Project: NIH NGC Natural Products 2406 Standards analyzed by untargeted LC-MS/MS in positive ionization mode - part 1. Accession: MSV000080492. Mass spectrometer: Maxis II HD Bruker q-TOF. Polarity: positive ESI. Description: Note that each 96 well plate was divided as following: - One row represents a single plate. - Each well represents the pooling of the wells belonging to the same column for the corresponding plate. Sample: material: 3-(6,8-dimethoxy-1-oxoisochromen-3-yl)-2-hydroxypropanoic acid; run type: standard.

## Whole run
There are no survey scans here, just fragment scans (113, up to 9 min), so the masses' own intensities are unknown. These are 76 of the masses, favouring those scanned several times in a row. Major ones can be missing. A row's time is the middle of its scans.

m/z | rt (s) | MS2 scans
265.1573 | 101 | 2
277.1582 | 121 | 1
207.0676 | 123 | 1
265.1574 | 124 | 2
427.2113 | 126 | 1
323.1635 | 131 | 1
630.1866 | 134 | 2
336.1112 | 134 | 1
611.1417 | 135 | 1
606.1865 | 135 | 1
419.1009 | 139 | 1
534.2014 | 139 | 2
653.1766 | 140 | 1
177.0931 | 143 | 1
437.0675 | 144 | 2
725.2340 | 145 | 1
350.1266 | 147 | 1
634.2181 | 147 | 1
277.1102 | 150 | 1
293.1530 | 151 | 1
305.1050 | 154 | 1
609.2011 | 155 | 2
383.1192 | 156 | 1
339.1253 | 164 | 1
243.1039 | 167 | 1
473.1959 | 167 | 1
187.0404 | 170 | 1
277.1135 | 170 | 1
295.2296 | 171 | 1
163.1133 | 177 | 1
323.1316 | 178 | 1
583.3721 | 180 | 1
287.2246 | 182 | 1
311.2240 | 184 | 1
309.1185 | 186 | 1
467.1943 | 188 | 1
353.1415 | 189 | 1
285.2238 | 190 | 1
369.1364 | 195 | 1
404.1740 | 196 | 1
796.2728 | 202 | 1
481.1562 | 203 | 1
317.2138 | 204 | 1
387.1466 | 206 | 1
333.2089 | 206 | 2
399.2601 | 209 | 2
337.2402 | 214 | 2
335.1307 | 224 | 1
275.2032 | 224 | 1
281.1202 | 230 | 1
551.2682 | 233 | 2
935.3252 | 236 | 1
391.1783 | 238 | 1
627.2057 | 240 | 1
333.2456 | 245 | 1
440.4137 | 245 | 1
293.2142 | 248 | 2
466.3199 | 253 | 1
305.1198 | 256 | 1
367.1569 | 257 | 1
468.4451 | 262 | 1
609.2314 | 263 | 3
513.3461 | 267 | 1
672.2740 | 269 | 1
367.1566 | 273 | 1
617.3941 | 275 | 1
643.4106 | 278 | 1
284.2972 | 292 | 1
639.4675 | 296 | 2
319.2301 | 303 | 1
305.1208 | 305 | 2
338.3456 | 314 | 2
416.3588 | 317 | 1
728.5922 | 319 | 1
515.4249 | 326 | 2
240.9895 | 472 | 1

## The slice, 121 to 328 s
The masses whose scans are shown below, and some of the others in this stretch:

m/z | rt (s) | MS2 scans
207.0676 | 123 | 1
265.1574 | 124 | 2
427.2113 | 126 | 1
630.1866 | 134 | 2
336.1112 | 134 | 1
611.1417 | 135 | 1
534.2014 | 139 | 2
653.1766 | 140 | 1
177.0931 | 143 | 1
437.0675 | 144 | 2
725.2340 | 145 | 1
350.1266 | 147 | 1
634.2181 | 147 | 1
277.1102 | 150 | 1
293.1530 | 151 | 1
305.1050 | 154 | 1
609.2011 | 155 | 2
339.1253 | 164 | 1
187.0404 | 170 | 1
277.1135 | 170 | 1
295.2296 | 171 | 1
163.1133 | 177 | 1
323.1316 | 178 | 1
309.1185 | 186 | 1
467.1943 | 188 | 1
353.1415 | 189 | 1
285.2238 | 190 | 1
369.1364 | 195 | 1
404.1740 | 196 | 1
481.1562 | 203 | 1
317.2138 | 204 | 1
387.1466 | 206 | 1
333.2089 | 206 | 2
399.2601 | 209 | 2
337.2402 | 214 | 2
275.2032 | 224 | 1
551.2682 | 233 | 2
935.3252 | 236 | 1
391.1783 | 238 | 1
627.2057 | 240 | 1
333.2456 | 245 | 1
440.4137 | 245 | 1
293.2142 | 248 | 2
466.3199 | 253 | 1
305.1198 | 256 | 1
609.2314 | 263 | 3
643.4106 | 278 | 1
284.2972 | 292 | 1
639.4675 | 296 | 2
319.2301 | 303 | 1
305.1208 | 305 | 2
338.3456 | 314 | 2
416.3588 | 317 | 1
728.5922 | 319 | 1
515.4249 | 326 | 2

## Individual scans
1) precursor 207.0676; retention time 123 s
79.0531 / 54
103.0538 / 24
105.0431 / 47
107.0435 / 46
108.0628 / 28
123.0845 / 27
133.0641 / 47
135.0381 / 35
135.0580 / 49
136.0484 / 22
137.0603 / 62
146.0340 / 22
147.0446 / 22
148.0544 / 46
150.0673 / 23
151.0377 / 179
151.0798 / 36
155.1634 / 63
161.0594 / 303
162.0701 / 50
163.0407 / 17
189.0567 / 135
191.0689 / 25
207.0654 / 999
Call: Ion C11H11O4+, likely [M+H]+ of C11H10O4; structure open. This scan alone may not settle the call. (p = 0.71).
Assigned peaks: 207.0654: precursor; 189.0567: C11H9O3+ (H2O lost); 163.0407: C9H7O3+ (C2H4O lost); 161.0594: C10H9O2+ (CH2O2 lost); 151.0377: C8H7O3+ (C3H4O lost); 147.0446: C9H7O2+ (C2H4O2 lost); 137.0603: C8H9O2+ (C3H2O2 lost); 133.0641: C9H9O+ (C2H2O3 lost); 103.0538: C8H7+ (C3H4O4 lost); 79.0531: C6H7+ (C5H4O4 lost)

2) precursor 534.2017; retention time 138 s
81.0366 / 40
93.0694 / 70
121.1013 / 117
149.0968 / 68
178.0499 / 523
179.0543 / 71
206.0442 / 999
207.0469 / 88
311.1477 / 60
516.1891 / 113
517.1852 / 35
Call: Ion C26H32NO11+, likely [M+H]+ of C26H31NO11; structure open. (p = 0.89).
Assigned peaks: 516.1891: C26H30NO10+ (H2O lost); 311.1477: C16H23O6+; 206.0442: C10H8NO4+; 178.0499: C9H8NO3+; 149.0968: C10H13O+; 121.1013: C9H13+; 93.0694: C7H9+

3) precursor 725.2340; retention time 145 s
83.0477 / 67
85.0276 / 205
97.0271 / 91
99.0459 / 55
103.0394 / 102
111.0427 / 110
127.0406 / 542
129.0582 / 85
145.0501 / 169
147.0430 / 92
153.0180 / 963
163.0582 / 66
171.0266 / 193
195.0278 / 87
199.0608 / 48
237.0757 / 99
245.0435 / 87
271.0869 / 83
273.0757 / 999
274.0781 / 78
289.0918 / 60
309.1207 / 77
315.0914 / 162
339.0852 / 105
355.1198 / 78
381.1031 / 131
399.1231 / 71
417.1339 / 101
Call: [M+H]+ of C33H40O18; probably Melitidin, CC1OC(OC2C(Oc3cc(O)c4c(c3)OC(c3ccc(O)cc3)CC4=O)OC(COC(=O)CC(C)(O)CC(=O)O)C(O)C2O)C(O)C(O)C1O or a near isomer. (p = 0.85). Likely class: Flavonoids.
Possible structures for C33H40O18 [M+H]+ (probability): Melitidin, CC1OC(OC2C(Oc3cc(O)c4c(c3)OC(c3ccc(O)cc3)CC4=O)OC(COC(=O)CC(C)(O)CC(=O)O)C(O)C2O)C(O)C(O)C1O 0.50; CC1OC(OC2C(O)C(Oc3cc(O)c4c(c3)OC(c3ccc(O)cc3)CC4=O)OC(CO)C2OC(=O)CC(C)(O)CC(=O)O)C(O)C(O)C1O 0.05; something else 0.45
Assigned peaks: 381.1031: C14H21O12+; 339.0852: C19H15O6+; 315.0914: C10H19O11+; 309.1207: C12H21O9+; 289.0918: C12H17O8+; 273.0757: C15H13O5+; 245.0435: C13H9O5+; 237.0757: C12H13O5+; 199.0608: C9H11O5+; 195.0278: C9H7O5+; 153.0180: C7H5O4+; 147.0430: C9H7O2+; 145.0501: C6H9O4+; 127.0406: C6H7O3+; 111.0427: C6H7O2+; 103.0394: C4H7O3+; 99.0459: C5H7O2+; 97.0271: C5H5O2+; 85.0276: C4H5O2+; 83.0477: C5H7O+

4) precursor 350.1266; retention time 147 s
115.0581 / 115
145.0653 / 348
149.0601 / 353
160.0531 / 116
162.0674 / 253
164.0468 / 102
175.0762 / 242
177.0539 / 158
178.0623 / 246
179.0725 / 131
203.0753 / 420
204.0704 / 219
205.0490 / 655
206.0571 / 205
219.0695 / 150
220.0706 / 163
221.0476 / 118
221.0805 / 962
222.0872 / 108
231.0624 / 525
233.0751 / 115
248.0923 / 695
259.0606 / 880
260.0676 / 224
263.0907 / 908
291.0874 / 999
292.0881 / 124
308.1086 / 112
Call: Tentative composition C17H20NO7+. (p = 0.79).
Assigned peaks: 291.0874: C15H15O6+ (C2H5NO lost); 263.0907: C14H15O5+ (C3H5NO2 lost); 259.0606: C14H11O5+ (C3H9NO2 lost); 248.0923: C13H14NO4+ (C4H6O3 lost); 221.0805: C12H13O4+ (C5H7NO3 lost); 205.0490: C11H9O4+ (C6H11NO3 lost); 177.0539: C10H9O3+ (C7H11NO4 lost); 175.0762: C11H11O2+ (C6H9NO5 lost); 149.0601: C9H9O2+; 145.0653: C10H9O+

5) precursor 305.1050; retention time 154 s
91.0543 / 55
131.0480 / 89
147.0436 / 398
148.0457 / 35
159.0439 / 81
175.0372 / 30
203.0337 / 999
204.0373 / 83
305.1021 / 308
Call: [M+H]+ of C16H16O6, probably Oxypeucedanin, CC(C)(O)C(O)COc1c2ccoc2cc2oc(=O)ccc12. (p = 0.81). Likely class: Coumarins and derivatives.
Possible structures for C16H16O6 [M+H]+ (probability): Oxypeucedanin, CC(C)(O)C(O)COc1c2ccoc2cc2oc(=O)ccc12 0.81; something else 0.19
Assigned peaks: 305.1021: precursor; 203.0337: C11H7O4+ from *Oc1c2ccoc2cc2oc(=O)ccc12; 159.0439: C10H7O2+ (C6H10O4 lost); 147.0436: C9H7O2+ (C7H10O4 lost); 131.0480: C9H7O+ (C7H10O5 lost); 91.0543: C7H7+

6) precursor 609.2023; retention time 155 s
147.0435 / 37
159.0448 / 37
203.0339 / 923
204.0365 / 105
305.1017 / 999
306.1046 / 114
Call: Appears at about the same time as scan 5, and the two masses fit one molecule, C16H16O6, as [M+H]+ there and [2M+H]+ here. So this ion is probably C32H33O12+.
Assigned peaks: 305.1017: C16H17O6+; 203.0339: C11H7O4+

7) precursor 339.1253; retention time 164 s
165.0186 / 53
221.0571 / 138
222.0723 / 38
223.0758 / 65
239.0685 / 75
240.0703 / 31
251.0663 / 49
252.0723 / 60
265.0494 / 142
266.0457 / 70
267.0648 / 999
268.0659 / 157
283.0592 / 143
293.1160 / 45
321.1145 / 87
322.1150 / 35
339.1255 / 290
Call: Tentative composition C20H19O5+. (p = 0.78).
Assigned peaks: 339.1255: precursor; 321.1145: C20H17O4+ (H2O lost); 293.1160: C19H17O3+ (CH2O2 lost); 283.0592: C16H11O5+ (C4H8 lost); 267.0648: C16H11O4+ (C4H8O lost); 265.0494: C16H9O4+ (C4H10O lost); 239.0685: C15H11O3+ (C5H8O2 lost); 223.0758: C15H11O2+ (C5H8O3 lost); 165.0186: C8H5O4+ (C12H14O lost)

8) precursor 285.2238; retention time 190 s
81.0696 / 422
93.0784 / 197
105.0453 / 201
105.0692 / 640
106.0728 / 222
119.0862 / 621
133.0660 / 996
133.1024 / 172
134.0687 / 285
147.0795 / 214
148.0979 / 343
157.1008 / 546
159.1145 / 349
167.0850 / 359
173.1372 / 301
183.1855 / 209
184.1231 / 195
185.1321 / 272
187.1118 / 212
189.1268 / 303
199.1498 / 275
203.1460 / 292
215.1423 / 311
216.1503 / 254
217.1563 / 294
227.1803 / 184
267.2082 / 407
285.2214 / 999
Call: Tentative composition C20H29O+. (p = 0.84).
Possible structures for C20H28O [M+H]+ (probability): Lynestrenol, C#CC1(O)CCC2C3CCC4=CCCCC4C3CCC21C 0.28; something else 0.72
Assigned peaks: 285.2214: precursor; 267.2082: C20H27+ (H2O lost); 227.1803: C17H23+ (C3H6O lost); 217.1563: C15H21O+ (C5H8 lost); 215.1423: C15H19O+ (C5H10 lost); 199.1498: C15H19+ (C5H10O lost); 189.1268: C13H17O+ (C7H12 lost); 187.1118: C13H15O+ (C7H14 lost); 185.1321: C14H17+ (C6H12O lost); 157.1008: C12H13+ (C8H16O lost); 147.0795: C10H11O+ (C10H18 lost); 133.1024: C10H13+ (C10H16O lost); 133.0660: C9H9O+ (C11H20 lost); 119.0862: C9H11+ (C11H18O lost); 105.0692: C8H9+ (C12H20O lost); 81.0696: C6H9+

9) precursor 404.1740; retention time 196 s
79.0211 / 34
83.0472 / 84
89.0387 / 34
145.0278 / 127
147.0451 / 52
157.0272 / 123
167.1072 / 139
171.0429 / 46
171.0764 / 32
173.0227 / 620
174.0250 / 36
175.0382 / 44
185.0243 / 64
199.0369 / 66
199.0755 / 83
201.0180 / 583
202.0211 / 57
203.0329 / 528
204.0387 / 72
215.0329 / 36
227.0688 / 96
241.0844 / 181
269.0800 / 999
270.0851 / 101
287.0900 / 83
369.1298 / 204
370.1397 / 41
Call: Ion C21H26NO7+, likely [M+NH4]+ of C21H22O7; structure open. (p = 0.95). Likely class: Coumarins and derivatives.
Possible structures for C21H22O7 [M+NH4]+ (probability): Heraclenol 2'-O-senecioate, CC(C)=CC(=O)OC(COc1c2occc2cc2ccc(=O)oc12)C(C)(C)O 0.24; CC=C(C)C(=O)OC(COc1c2occc2cc2ccc(=O)oc12)C(C)(C)O 0.12; CC=C(C)C(=O)OC(C)(C)C(O)COc1c2occc2cc2ccc(=O)oc12 0.05; something else 0.59
Assigned peaks: 369.1298: C21H21O6+ (H2O + NH3 lost); 287.0900: C16H15O5+ (C5H11NO2 lost); 269.0800: C16H13O4+ (C5H13NO3 lost); 241.0844: C15H13O3+ (C6H13NO4 lost); 227.0688: C14H11O3+ (C7H15NO4 lost); 203.0329: C11H7O4+; 199.0755: C13H11O2+; 199.0369: C12H7O3+; 175.0382: C10H7O3+; 171.0429: C11H7O2+; 167.1072: C10H15O2+; 147.0451: C9H7O2+; 145.0278: C9H5O2+

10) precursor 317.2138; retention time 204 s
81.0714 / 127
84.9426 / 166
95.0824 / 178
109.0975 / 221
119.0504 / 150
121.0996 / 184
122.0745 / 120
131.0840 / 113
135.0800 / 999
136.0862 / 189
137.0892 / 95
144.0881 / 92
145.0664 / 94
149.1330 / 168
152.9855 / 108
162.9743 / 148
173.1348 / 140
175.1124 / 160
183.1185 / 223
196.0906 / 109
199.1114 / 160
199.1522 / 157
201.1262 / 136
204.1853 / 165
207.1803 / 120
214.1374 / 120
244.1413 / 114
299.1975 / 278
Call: Tentative composition C20H29O3+. (p = 0.76).
Assigned peaks: 299.1975: C20H27O2+ (H2O lost); 201.1262: C14H17O+ (C6H12O2 lost); 199.1114: C14H15O+ (C6H14O2 lost); 183.1185: C14H15+ (C6H14O3 lost); 175.1124: C12H15O+ (C8H14O2 lost); 149.1330: C11H17+ (C9H12O3 lost); 145.0664: C10H9O+ (C10H20O2 lost); 135.0800: C9H11O+ (C11H18O2 lost); 131.0840: C10H11+ (C10H18O3 lost); 121.0996: C9H13+ (C11H16O3 lost); 119.0504: C8H7O+ (C12H22O2 lost); 81.0714: C6H9+

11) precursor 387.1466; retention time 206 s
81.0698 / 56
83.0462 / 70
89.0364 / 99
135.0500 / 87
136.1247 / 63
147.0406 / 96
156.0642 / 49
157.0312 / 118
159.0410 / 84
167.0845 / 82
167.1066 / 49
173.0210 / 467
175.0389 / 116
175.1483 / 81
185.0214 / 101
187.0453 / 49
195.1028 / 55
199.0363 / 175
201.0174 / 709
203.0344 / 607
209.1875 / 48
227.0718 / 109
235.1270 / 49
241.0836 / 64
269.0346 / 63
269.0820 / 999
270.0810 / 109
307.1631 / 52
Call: [M+H]+ of C21H22O7; probably CC=C(C)C(=O)OC(COc1c2occc2cc2ccc(=O)oc12)C(C)(C)O or a near isomer. (p = 0.76). Likely class: Coumarins and derivatives.
Possible structures for C21H22O7 [M+H]+ (probability): CC=C(C)C(=O)OC(COc1c2occc2cc2ccc(=O)oc12)C(C)(C)O 0.47; CC=C(C)C(=O)OC(C)(C)C(O)COc1c2occc2cc2ccc(=O)oc12 0.17; Heraclenol 2'-O-senecioate, CC(C)=CC(=O)OC(COc1c2occc2cc2ccc(=O)oc12)C(C)(C)O 0.11; something else 0.25
Assigned peaks: 269.0820: C16H13O4+ (C5H10O3 lost); 241.0836: C15H13O3+ (C6H10O4 lost); 227.0718: C14H11O3+ (C7H12O4 lost); 203.0344: C11H7O4+ (C10H16O3 lost); 195.1028: C11H15O3+ (C10H8O4 lost); 175.1483: C13H19+; 175.0389: C10H7O3+; 167.1066: C10H15O2+; 167.0845: C13H11+; 81.0698: C6H9+

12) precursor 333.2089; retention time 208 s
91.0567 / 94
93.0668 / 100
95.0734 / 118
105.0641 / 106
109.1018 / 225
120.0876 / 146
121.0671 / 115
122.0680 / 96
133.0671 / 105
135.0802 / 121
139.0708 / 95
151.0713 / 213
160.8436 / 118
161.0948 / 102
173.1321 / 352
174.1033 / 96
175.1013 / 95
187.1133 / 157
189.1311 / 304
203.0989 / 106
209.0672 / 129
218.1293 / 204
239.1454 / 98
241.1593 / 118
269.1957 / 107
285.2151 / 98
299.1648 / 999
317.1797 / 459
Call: Tentative composition C20H29O4+. This scan alone may not settle the call. (p = 0.67).
Assigned peaks: 299.1648: C19H23O3+; 241.1593: C17H21O+ (C3H8O3 lost); 239.1454: C17H19O+; 187.1133: C13H15O+ (C7H14O3 lost); 173.1321: C13H17+ (C7H12O4 lost); 161.0948: C11H13O+ (C9H16O3 lost); 135.0802: C9H11O+ (C11H18O3 lost); 109.1018: C8H13+

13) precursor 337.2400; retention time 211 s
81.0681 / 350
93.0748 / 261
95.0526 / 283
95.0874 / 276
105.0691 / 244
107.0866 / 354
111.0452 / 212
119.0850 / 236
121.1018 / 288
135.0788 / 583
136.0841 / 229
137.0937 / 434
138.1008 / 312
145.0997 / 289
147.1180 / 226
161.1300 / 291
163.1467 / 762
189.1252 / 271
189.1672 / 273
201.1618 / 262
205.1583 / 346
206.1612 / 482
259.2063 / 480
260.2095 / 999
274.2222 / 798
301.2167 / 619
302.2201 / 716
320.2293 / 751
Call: Tentative composition C20H33O4+. Much of the strong signal is not assigned to this ion.

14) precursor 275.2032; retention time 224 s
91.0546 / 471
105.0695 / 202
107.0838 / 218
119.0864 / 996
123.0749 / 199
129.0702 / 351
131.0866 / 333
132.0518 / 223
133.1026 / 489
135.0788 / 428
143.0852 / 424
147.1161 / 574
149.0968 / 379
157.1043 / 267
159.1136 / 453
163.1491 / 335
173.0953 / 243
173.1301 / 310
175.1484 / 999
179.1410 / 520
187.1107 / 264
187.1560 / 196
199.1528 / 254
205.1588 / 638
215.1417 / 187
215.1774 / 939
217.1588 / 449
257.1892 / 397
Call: Tentative composition C18H27O2+. (p = 0.85).
Assigned peaks: 257.1892: C18H25O+ (H2O lost); 217.1588: C15H21O+ (C3H6O lost); 215.1774: C16H23+ (C2H4O2 lost); 215.1417: C15H19O+ (C3H8O lost); 205.1588: C14H21O+ (C4H6O lost); 187.1107: C13H15O+ (C5H12O lost); 179.1410: C12H19O+ (C6H8O lost); 175.1484: C13H19+ (C5H8O2 lost); 173.0953: C12H13O+ (C6H14O lost); 163.1491: C12H19+ (C6H8O2 lost); 149.0968: C10H13O+ (C8H14O lost); 147.1161: C11H15+ (C7H12O2 lost); 143.0852: C11H11+ (C7H16O2 lost); 135.0788: C9H11O+ (C9H16O lost); 133.1026: C10H13+ (C8H14O2 lost); 131.0866: C10H11+ (C8H16O2 lost); 129.0702: C10H9+ (C8H18O2 lost); 119.0864: C9H11+ (C9H16O2 lost); 107.0838: C8H11+ (C10H16O2 lost); 105.0695: C8H9+ (C10H18O2 lost); 91.0546: C7H7+ (C11H20O2 lost)

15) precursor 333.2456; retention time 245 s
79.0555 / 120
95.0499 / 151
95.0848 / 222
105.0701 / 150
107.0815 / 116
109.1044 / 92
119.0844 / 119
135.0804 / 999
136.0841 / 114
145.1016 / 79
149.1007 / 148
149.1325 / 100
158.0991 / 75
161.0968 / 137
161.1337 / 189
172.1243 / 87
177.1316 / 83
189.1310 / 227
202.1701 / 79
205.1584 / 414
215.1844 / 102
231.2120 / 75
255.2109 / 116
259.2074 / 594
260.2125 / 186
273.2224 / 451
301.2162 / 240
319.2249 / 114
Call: Tentative composition C21H33O3+. (p = 0.84).
Possible structures for C21H32O3 [M+H]+ (probability): oxymetholone, CC12CC(=CO)C(=O)CC1CCC1C2CCC2(C)C1CCC2(C)O 0.11; something else 0.89
Assigned peaks: 319.2249: C20H31O3+ (CH2 lost); 301.2162: C20H29O2+ (CH4O lost); 273.2224: C19H29O+ (C2H4O2 lost); 259.2074: C18H27O+ (C3H6O2 lost); 255.2109: C19H27+ (C2H6O3 lost); 231.2120: C17H27+ (C4H6O3 lost); 205.1584: C14H21O+ (C7H12O2 lost); 161.1337: C12H17+ (C9H16O3 lost); 161.0968: C11H13O+ (C10H20O2 lost); 149.1325: C11H17+ (C10H16O3 lost); 145.1016: C11H13+ (C10H20O3 lost); 135.0804: C9H11O+ (C12H22O2 lost); 119.0844: C9H11+; 105.0701: C8H9+; 95.0848: C7H11+; 95.0499: C6H7O+; 79.0555: C6H7+

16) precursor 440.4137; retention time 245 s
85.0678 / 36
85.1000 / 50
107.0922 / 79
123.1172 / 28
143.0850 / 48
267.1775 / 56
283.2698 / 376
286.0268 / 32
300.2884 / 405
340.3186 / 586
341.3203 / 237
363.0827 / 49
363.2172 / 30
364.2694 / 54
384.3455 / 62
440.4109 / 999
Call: Ion C27H54NO3+, likely [M+H]+ of C27H53NO3; structure open. (p = 0.81).
Possible structures for C27H53NO3 [M+H]+ (probability): CCCCCCCCCCCCCCCC(=O)OCCN1C(C)(C)CC(O)CC1(C)C (in silico) 0.22; something else 0.78
Assigned peaks: 440.4109: precursor; 384.3455: C23H46NO3+ (C4H8 lost); 340.3186: C21H42NO2+ (C6H12O lost); 300.2884: C18H38NO2+ (C9H16O lost); 143.0850: C11H11+; 123.1172: C9H15+; 85.1000: C6H13+

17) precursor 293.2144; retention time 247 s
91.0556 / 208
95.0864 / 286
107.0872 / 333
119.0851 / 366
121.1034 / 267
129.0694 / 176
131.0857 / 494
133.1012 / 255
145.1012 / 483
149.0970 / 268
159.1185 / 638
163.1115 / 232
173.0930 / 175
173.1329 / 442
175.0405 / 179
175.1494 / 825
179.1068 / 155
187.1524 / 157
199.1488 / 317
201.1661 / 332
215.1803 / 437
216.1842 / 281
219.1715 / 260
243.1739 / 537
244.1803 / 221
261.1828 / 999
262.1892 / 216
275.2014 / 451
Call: Tentative composition C18H29O3+. (p = 0.52).
Assigned peaks: 275.2014: C18H27O2+ (H2O lost); 261.1828: C17H25O2+ (CH4O lost); 243.1739: C17H23O+; 215.1803: C16H23+ (C2H6O3 lost); 201.1661: C15H21+ (C3H8O3 lost); 199.1488: C15H19+; 179.1068: C11H15O2+ (C7H14O lost); 175.1494: C13H19+ (C5H10O3 lost); 173.1329: C13H17+ (C5H12O3 lost); 163.1115: C11H15O+ (C7H14O2 lost); 159.1185: C12H15+ (C6H14O3 lost); 149.0970: C10H13O+ (C8H16O2 lost); 145.1012: C11H13+ (C7H16O3 lost); 133.1012: C10H13+ (C8H16O3 lost); 131.0857: C10H11+ (C8H18O3 lost); 129.0694: C10H9+; 119.0851: C9H11+ (C9H18O3 lost); 107.0872: C8H11+ (C10H18O3 lost); 95.0864: C7H11+ (C11H18O3 lost); 91.0556: C7H7+

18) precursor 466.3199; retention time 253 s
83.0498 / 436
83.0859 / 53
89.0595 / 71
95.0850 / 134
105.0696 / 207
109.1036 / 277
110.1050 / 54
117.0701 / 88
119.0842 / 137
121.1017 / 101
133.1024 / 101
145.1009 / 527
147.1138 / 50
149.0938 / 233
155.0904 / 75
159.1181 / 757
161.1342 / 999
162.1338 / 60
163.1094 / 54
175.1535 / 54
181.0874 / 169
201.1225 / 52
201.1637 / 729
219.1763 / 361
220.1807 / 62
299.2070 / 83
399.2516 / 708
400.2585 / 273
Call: Tentative composition C26H44NO6+. (p = 0.52).
Assigned peaks: 399.2516: C25H35O4+; 219.1763: C15H23O+; 201.1637: C15H21+; 181.0874: C10H13O3+; 161.1342: C12H17+; 159.1181: C12H15+; 145.1009: C11H13+; 133.1024: C10H13+; 121.1017: C9H13+; 119.0842: C9H11+; 117.0701: C9H9+; 105.0696: C8H9+; 95.0850: C7H11+; 83.0859: C6H11+; 83.0498: C5H7O+

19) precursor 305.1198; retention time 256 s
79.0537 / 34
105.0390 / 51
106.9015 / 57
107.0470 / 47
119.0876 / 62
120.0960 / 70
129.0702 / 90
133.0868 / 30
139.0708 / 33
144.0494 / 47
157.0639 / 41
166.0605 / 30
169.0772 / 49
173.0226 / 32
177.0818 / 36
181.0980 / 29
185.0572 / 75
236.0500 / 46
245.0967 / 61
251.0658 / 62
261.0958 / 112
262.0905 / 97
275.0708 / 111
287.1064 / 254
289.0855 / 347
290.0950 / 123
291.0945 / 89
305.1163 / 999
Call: [M+H]+ of C20H16O3; a weak lead is 8,8-dimethyl-2-phenylpyrano[2,3-f]chromen-4-one, CC1(C)C=Cc2c(ccc3c(=O)cc(-c4ccccc4)oc23)O1 or something close to it. (p = 0.61).
Possible structures for C20H16O3 [M+H]+ (probability): 8,8-dimethyl-2-phenylpyrano[2,3-f]chromen-4-one, CC1(C)C=Cc2c(ccc3c(=O)cc(-c4ccccc4)oc23)O1 0.47; something else 0.53
Assigned peaks: 305.1163: precursor; 289.0855: C19H13O3+ (CH4 lost); 287.1064: C20H15O2+ (H2O lost); 275.0708: C18H11O3+ (C2H6 lost); 245.0967: C18H13O+ (C2H4O2 lost); 157.0639: C11H9O+ (C9H8O2 lost); 129.0702: C10H9+ (C10H8O3 lost); 79.0537: C6H7+

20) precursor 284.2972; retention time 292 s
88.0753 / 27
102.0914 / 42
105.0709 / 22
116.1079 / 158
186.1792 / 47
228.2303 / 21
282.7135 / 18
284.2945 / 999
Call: Ion C18H38NO+, likely [M+H]+ of C18H37NO; structure open. (p = 0.81).
Possible structures for C18H37NO [M+H]+ (probability): N-dodecylhexanamide, CCCCCCCCCCCCNC(=O)CCCCC 0.22; N-butyltetradecanamide, CCCCCCCCCCCCCC(=O)NCCCC 0.15; Dodecanamide, N-hexyl-, CCCCCCCCCCCC(=O)NCCCCCC 0.07; something else 0.56
Assigned peaks: 284.2945: precursor; 228.2303: C14H30NO+ (C4H8 lost); 116.1079: C6H14NO+ (C12H24 lost); 102.0914: C5H12NO+ (C13H26 lost); 88.0753: C4H10NO+ (C14H28 lost)

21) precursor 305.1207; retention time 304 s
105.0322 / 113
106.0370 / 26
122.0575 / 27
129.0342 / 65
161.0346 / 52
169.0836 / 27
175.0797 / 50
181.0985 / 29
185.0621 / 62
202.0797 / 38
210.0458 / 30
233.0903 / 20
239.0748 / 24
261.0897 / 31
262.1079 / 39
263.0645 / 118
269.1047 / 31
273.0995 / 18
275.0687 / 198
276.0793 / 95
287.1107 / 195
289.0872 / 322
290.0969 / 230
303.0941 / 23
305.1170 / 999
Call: [M+H]+ of C20H16O3; best candidate, uncertain: 8,8-dimethyl-2-phenylpyrano[2,3-f]chromen-4-one, CC1(C)C=Cc2c(ccc3c(=O)cc(-c4ccccc4)oc23)O1. (p = 0.60).
Assigned peaks: 305.1170: precursor; 289.0872: C19H13O3+ (CH4 lost); 275.0687: C18H11O3+ (C2H6 lost); 261.0897: C18H13O2+ (C2H4O lost); 129.0342: C9H5O+ (C11H12O2 lost); 105.0322: C7H5O+

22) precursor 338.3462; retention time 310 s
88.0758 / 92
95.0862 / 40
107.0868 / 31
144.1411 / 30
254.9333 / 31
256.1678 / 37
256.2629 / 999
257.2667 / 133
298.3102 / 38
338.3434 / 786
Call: [M+H]+ of C22H43NO; probably N-cyclohexylhexadecanamide, CCCCCCCCCCCCCCCC(=O)NC1CCCCC1 or a near isomer. (p = 0.73). Likely class: Fatty Acyls.
Assigned peaks: 338.3434: precursor; 256.2629: C16H34NO+ (C6H10 lost); 88.0758: C4H10NO+

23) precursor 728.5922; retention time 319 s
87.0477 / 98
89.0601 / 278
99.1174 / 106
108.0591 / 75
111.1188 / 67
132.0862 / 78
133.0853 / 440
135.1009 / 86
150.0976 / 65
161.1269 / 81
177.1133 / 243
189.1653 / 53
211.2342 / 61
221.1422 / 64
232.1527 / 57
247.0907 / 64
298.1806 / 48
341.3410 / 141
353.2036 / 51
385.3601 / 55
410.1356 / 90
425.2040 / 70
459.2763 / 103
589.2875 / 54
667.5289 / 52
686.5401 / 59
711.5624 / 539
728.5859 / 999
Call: [M+NH4]+ of C38H78O11; a weak lead is CCCCCCCCCCCCCCCCCCOCCOCCOCCOCCOCCOCCOCCOCCOCCOCCO or something close to it. (p = 0.67).
Assigned peaks: 728.5859: precursor; 711.5624: C38H79O11+ (NH3 lost); 667.5289: C36H75O10+ (C2H7NO lost); 459.2763: C20H43O11+; 341.3410: C22H45O2+; 298.1806: C19H24NO2+; 232.1527: C11H22NO4+; 189.1653: C14H21+; 135.1009: C6H15O3+; 99.1174: C7H15+

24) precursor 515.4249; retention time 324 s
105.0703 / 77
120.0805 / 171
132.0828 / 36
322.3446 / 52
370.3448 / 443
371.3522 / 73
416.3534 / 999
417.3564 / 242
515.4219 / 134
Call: Tentative composition C32H55N2O3+. (p = 0.69).
Possible structures for C32H54N2O3 [M+H]+ (probability): CCCCCCCCC=CCCCCCCCCN(C(=O)C(N)C(C)C)C(Cc1ccccc1)C(=O)O (in silico) 0.06; CCCCCCCCC=CCCCCCCCCNC(Cc1ccccc1)C(=O)NC(C(=O)O)C(C)C (in silico) 0.04; something else 0.90
Assigned peaks: 515.4219: precursor; 416.3534: C27H46NO2+ (C5H9NO lost); 371.3522: C23H47O3+ (C9H8N2 lost); 370.3448: C26H44N+ (C6H11NO3 lost); 322.3446: C22H44N+ (C10H11NO3 lost); 120.0805: C8H10N+; 105.0703: C8H9+

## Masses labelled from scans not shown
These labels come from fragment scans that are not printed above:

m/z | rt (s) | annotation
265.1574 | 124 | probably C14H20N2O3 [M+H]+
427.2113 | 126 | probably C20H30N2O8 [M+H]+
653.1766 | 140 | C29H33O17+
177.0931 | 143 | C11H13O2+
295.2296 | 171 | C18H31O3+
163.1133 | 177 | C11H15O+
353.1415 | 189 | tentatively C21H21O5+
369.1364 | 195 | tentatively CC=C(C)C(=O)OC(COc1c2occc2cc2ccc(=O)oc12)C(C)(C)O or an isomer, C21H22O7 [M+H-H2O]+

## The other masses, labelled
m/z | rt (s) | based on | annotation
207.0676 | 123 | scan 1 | probably C11H10O4 [M+H]+
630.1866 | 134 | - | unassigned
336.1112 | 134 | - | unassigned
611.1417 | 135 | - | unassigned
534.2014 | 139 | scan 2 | probably C26H31NO11 [M+H]+
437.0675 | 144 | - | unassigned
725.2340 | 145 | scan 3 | likely Melitidin or an isomer, C33H40O18 [M+H]+
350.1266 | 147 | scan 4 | tentatively C17H20NO7+
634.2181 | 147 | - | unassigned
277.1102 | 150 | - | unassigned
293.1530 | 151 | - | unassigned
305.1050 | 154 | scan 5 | likely Oxypeucedanin, C16H16O6 [M+H]+
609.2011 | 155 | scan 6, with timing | probably [2M+H]+ of the molecule that gives 305.1050 (likely Oxypeucedanin)
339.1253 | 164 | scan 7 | tentatively C20H19O5+
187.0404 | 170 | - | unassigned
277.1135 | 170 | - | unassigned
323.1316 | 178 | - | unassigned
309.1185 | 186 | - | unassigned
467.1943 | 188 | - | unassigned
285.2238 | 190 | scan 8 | tentatively C20H29O+
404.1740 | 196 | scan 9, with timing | probably [M+NH4]+ of the molecule that gives 369.1364 (C21H22O7)
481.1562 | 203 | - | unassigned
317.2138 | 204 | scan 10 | tentatively C20H29O3+
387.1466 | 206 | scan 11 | likely CC=C(C)C(=O)OC(COc1c2occc2cc2ccc(=O)oc12)C(C)(C)O or an isomer, C21H22O7 [M+H]+
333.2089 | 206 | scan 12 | tentatively C20H29O4+
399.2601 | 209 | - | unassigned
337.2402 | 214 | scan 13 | tentatively C20H33O4+ (the spectrum may be mixed)
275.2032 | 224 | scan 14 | tentatively C18H27O2+
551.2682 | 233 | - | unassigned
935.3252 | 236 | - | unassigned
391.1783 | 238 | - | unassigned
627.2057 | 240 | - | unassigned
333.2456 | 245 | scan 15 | tentatively C21H33O3+
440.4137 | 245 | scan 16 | probably C27H53NO3 [M+H]+
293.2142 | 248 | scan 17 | tentatively C18H29O3+
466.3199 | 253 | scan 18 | tentatively C26H44NO6+
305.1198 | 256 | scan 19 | tentatively 8,8-dimethyl-2-phenylpyrano[2,3-f]chromen-4-one or an isomer, C20H16O3 [M+H]+
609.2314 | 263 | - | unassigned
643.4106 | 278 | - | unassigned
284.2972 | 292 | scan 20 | probably C18H37NO [M+H]+
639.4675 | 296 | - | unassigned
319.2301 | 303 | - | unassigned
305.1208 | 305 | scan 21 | tentatively 8,8-dimethyl-2-phenylpyrano[2,3-f]chromen-4-one, C20H16O3 [M+H]+
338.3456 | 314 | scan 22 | likely N-cyclohexylhexadecanamide or an isomer, C22H43NO [M+H]+, usually a lab contaminant
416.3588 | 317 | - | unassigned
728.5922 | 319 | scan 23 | tentatively CCCCCCCCCCCCCCCCCCOCCOCCOCCOCCOCCOCCOCCOCCOCCOCCO or an isomer, C38H78O11 [M+NH4]+, usually a lab contaminant
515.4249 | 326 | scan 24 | tentatively C32H55N2O3+

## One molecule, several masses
- At 154 s, 2 masses probably come from one molecule, likely Oxypeucedanin (C16H16O6): 305.1050 [M+H]+ and 609.2011 [2M+H]+.
- At 195 s, 2 masses probably come from one molecule, tentatively CC=C(C)C(=O)OC(COc1c2occc2cc2ccc(=O)oc12)C(C)(C)O or an isomer (C21H22O7): 369.1364 [M+H-H2O]+ and 404.1740 [M+NH4]+.